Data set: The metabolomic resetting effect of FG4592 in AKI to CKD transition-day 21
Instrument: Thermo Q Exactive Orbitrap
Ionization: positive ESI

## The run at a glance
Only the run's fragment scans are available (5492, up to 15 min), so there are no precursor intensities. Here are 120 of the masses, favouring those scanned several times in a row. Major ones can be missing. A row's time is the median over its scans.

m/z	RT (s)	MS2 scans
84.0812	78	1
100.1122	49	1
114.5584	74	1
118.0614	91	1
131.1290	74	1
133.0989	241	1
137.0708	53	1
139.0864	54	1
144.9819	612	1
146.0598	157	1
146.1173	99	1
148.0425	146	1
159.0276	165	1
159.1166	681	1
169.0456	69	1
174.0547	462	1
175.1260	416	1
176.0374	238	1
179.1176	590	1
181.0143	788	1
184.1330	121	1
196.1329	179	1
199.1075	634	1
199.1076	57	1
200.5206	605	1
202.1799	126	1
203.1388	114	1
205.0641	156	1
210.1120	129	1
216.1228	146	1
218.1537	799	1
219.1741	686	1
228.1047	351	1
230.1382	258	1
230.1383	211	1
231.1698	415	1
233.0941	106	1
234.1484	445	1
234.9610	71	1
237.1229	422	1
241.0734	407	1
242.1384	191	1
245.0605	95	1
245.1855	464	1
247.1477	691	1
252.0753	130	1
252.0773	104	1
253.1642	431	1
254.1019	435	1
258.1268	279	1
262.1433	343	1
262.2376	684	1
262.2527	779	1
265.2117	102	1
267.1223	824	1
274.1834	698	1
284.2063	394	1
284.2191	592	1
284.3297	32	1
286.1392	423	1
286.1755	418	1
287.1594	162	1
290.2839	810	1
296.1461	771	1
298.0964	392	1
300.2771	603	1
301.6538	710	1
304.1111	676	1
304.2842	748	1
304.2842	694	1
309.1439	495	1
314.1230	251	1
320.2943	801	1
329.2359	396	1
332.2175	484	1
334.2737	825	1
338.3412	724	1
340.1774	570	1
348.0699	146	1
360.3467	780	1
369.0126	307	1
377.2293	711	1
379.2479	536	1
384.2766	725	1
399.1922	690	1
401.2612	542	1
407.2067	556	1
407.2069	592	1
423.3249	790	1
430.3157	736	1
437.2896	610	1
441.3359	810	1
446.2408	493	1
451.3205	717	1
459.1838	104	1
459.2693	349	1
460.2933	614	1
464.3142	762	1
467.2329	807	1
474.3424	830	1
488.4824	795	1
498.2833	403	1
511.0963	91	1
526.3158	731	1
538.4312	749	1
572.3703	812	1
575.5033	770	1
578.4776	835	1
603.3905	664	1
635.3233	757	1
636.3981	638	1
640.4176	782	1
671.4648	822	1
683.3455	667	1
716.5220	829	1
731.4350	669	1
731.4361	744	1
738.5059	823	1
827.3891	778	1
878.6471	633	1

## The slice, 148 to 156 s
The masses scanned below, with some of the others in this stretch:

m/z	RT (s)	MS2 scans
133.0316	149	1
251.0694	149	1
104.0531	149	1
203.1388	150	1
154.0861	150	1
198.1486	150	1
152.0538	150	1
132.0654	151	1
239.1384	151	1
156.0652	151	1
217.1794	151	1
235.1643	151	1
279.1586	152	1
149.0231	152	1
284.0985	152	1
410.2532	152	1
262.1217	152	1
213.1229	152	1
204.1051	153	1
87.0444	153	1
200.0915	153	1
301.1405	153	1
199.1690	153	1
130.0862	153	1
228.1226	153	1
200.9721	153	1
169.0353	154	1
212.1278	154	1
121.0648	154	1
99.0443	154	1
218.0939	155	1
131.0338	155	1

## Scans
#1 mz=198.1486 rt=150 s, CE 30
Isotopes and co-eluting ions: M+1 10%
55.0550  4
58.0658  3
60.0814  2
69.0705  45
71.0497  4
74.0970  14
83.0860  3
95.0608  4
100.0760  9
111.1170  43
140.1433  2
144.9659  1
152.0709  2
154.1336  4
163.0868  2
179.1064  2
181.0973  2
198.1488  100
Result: Tentative composition C11H20NO2+. Estimated probability 0.63.

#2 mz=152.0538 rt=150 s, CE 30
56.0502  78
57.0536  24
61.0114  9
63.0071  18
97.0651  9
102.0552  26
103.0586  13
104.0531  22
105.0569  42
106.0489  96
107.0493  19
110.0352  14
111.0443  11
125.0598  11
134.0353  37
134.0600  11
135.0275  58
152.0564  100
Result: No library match. No confident formula. Losses from the precursor: NH3 to 135.0275, CH2O2 to 106.0489. Low-mass fragments fit 102.0552 C4H8NO2+. The spectrum may be mixed.

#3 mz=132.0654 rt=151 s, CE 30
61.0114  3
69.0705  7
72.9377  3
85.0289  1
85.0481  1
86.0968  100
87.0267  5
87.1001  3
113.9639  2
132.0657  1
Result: Tentative composition C5H10NO3+. Some main peaks are unassigned, so the spectrum may be mixed. The spectrum may be mixed.

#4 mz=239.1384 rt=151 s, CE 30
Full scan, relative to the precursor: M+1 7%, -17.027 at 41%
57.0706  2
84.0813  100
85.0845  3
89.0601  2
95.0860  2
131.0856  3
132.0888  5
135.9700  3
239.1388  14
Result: Tentative composition C12H19N2O3+. Estimated probability 0.71.

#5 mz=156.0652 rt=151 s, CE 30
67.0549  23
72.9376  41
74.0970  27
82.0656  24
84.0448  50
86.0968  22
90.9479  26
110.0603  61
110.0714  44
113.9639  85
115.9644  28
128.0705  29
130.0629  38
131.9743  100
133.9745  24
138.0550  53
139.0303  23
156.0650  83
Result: Tentative composition C7H10NO3+. This ion alone may not settle the call. The spectrum may be mixed.

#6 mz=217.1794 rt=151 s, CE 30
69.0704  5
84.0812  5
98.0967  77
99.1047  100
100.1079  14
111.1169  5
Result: Tentative composition C12H25O3+. This scan alone may not settle the call. The spectrum may be mixed.

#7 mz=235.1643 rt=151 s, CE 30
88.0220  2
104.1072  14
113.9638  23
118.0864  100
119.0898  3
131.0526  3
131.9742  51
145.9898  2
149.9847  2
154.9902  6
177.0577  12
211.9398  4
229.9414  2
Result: Possibly a dimer of the ion at 118.0864. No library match. No confident formula. Low-mass fragments fit 118.0864 C5H12NO2+, 104.1072 C5H14NO+. The spectrum may be mixed.

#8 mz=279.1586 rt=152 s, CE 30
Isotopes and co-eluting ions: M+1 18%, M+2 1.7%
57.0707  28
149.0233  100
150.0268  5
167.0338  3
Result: Tentatively Dibutyl phthalate, CCCCOC(=O)c1ccccc1C(=O)OCCCC or a related isomer (C16H22O4, [M+H]+). Estimated probability 0.55. Class: Benzene and substituted derivatives.

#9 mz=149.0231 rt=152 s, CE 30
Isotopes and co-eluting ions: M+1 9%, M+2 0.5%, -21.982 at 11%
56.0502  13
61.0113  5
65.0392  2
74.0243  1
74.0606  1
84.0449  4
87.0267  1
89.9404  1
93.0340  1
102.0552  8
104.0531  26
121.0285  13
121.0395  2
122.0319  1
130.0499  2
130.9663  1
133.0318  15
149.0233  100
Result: Fragments: 121.0285 C7H5O2+, 93.0340 C6H5O+, 65.0392 C5H5+. Tentative composition C8H5O3+. May be an in-source fragment.

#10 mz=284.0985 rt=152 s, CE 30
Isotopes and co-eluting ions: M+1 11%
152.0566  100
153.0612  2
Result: Tentatively Guanosine, Nc1nc2c(ncn2C2OC(CO)C(O)C2O)c(=O)[nH]1 or a related isomer (C10H13N5O5, [M+H]+). Estimated probability 0.51. Class: Purine nucleosides.
Possible structures for C10H13N5O5 [M+H]+ (probability): Guanosine, Nc1nc2c(ncn2C2OC(CO)C(O)C2O)c(=O)[nH]1, p=17%; Nc1c2ncn(C3OC(CO)C(O)C3O)c2nc[n+]1[O-], p=5%; Crotonoside, Nc1nc(O)nc2c1ncn2C1OC(CO)C(O)C1O, p=3%; not listed, p=75%

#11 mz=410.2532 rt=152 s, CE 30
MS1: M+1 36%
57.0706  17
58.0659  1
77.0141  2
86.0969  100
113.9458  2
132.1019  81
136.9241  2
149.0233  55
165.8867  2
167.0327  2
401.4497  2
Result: Tentative composition C22H36NO6+. Estimated probability 0.83.

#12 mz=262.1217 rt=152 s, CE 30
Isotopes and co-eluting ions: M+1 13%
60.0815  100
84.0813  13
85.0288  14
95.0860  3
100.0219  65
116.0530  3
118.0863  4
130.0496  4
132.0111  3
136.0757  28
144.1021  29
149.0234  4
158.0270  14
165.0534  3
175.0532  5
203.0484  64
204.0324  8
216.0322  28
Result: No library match. Candidate ion formulas, none certain: C10H20N3O3S+ 0.56. The first would be C10H19N3O3S as [M+H]+. Losses from the precursor: C3H9N to 203.0484. Low-mass fragments fit 144.1021 C7H14NO2+, 136.0757 C8H10NO+, 85.0288 C4H5O2+, 84.0813 C5H10N+, 60.0815 C3H10N+. Often a marker: 136.0757 (tyrosine immonium); isomers are possible.

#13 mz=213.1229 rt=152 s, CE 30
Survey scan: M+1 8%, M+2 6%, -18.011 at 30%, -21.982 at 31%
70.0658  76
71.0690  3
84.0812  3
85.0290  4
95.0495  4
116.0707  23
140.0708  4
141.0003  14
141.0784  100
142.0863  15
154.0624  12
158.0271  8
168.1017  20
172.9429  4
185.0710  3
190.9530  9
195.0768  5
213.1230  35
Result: Ion C10H17N2O3+, likely [M+H]+ of C10H16N2O3; structure open. Estimated probability 0.97. Class: Carboxylic acids and derivatives.
Possible structures for C10H16N2O3 [M+H]+ (probability): Pro-Pro, O=C(O)C1CCCN1C(=O)C1CCCN1, p=40%; not listed, p=60%

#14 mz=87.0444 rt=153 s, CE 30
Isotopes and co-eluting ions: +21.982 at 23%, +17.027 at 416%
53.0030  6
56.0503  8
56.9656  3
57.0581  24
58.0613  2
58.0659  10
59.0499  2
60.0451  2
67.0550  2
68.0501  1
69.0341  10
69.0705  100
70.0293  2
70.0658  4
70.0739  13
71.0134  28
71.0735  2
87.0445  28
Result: Tentative composition C4H7O2+.

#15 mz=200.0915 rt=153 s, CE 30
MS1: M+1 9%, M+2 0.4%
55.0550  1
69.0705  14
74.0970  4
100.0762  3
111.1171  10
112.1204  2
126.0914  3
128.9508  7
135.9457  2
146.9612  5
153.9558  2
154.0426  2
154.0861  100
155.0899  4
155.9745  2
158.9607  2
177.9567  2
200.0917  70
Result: Ion formula C9H14NO4+; adduct and structure open. Estimated probability 0.99. Class: Carboxylic acids and derivatives.

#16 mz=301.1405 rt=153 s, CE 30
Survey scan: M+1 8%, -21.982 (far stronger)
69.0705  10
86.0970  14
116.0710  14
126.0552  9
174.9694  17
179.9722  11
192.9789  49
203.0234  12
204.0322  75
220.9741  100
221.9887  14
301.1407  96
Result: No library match. No confident formula. Low-mass fragments fit 126.0552 C6H8NO2+, 116.0710 C5H10NO2+, 86.0970 C5H12N+, 69.0705 C5H9+.

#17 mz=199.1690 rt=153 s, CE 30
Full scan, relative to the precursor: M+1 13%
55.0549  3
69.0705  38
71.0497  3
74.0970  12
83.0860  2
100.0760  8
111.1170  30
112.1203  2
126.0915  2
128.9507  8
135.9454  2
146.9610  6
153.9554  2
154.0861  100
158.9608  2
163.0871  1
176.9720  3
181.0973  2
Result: Tentative composition C12H23O2+. Some main peaks are unassigned, so the spectrum may be mixed.

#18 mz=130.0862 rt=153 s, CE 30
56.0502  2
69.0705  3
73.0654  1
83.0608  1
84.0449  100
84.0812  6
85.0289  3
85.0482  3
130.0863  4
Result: Assigned product ions: 84.0812 C5H10N+, 84.0449 C4H6NO+. Tentatively Pipecolic acid, O=C(O)C1CCCCN1 (C6H11NO2, [M+H]+). Estimated probability 0.65. Class: Carboxylic acids and derivatives. The spectrum may be mixed.
Possible structures for C6H11NO2 [M+H]+ (probability): Pipecolic acid, O=C(O)C1CCCCN1, p=65%; not listed, p=35%

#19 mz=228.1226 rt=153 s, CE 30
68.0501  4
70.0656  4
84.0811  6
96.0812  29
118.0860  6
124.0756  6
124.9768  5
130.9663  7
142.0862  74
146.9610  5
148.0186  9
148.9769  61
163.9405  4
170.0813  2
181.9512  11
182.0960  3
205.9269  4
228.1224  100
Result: Peaks explained: 142.0862 C7H12NO2+, 124.0756 C7H10NO+, 118.0860 C5H12NO2+, 96.0812 C6H10N+, 84.0811 C5H10N+, 70.0656 C4H8N+. Tentative composition C11H18NO4+. Estimated probability 0.80. The spectrum may be mixed.

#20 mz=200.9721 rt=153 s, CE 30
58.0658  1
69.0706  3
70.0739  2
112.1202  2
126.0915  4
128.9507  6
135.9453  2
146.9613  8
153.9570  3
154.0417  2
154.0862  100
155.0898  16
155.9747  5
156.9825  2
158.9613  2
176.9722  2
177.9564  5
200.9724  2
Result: Reads as inorganic or metal-containing ion. This scan alone may not settle the call. Estimated probability 0.78. The spectrum may be mixed.

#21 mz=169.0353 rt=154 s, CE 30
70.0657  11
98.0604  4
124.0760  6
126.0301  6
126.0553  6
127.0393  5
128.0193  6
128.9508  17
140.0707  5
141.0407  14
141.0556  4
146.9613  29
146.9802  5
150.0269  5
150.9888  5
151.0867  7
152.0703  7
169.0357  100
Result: Fragment formulas: 141.0407 C4H5N4O2+, 126.0301 C4H4N3O2+. Ion C5H5N4O3+, likely [M+H]+ of C5H4N4O3; structure open. The spectrum may be mixed.

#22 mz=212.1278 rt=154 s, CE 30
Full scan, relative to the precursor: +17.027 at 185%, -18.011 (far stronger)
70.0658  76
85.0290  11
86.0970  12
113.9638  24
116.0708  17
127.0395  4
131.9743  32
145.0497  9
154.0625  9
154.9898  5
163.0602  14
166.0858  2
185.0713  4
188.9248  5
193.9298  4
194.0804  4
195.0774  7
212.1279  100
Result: Tentative composition C11H18NO3+. Estimated probability 0.81. Class: Carboxylic acids and derivatives.

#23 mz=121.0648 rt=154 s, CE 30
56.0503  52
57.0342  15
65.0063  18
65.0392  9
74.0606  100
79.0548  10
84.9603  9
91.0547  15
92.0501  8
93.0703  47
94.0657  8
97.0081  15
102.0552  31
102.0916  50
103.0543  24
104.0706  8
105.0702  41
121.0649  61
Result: Tentative composition C8H9O+. This spectrum alone may not be enough to confirm it. The spectrum may be mixed.

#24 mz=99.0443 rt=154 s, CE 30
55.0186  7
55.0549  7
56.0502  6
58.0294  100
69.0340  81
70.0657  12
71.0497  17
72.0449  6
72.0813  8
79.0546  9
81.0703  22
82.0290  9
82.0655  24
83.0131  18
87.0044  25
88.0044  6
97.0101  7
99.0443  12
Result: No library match. No confident formula. Losses from the precursor: CH2O to 69.0340. Low-mass fragments fit 83.0131 C4H3O2+, 71.0497 C4H7O+, 69.0340 C4H5O+, 58.0294 C2H4NO+, 55.0549 C4H7+. The spectrum may be mixed.

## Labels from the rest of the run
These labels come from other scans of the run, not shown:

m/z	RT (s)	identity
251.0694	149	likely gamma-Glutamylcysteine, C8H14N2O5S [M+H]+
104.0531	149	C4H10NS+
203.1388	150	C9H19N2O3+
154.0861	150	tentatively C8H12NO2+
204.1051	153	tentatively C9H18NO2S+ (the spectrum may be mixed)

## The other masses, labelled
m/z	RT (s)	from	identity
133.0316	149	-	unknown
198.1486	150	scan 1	tentatively C11H20NO2+
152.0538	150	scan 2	unknown
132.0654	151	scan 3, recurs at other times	tentatively C5H10NO3+ (the spectrum may be mixed) (perhaps background, or a peak's tail)
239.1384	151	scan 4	tentatively C12H19N2O3+
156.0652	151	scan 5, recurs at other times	tentatively C7H10NO3+ (the spectrum may be mixed) (perhaps background, or a peak's tail)
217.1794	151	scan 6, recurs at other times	tentatively C12H25O3+ (the spectrum may be mixed) (perhaps background, or a peak's tail)
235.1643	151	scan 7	unknown
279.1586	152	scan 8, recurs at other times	tentatively Dibutyl phthalate or an isomer, C16H22O4 [M+H]+, usually a lab contaminant (perhaps background, or a peak's tail)
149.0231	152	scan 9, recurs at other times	tentatively C8H5O3+ (perhaps background, or a peak's tail)
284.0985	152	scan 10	tentatively Guanosine or an isomer, C10H13N5O5 [M+H]+
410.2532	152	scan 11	tentatively C22H36NO6+
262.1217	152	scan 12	unknown
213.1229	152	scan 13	probably C10H16N2O3 [M+H]+
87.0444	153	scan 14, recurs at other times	tentatively C4H7O2+ (perhaps background, or a peak's tail)
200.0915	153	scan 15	C9H14NO4+
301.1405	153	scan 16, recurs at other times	unknown (perhaps background, or a peak's tail)
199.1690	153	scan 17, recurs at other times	tentatively C12H23O2+ (the spectrum may be mixed) (perhaps background, or a peak's tail)
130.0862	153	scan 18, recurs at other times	tentatively Pipecolic acid, C6H11NO2 [M+H]+ (the spectrum may be mixed) (perhaps background, or a peak's tail)
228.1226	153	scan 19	tentatively C11H18NO4+ (the spectrum may be mixed)
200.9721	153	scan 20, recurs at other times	probably an inorganic or metal-containing ion (perhaps background, or a peak's tail)
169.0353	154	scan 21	probably C5H4N4O3 [M+H]+ (the spectrum may be mixed)
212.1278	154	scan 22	tentatively C11H18NO3+
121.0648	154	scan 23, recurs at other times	tentatively C8H9O+ (the spectrum may be mixed) (perhaps background, or a peak's tail)
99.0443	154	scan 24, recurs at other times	unknown (perhaps background, or a peak's tail)
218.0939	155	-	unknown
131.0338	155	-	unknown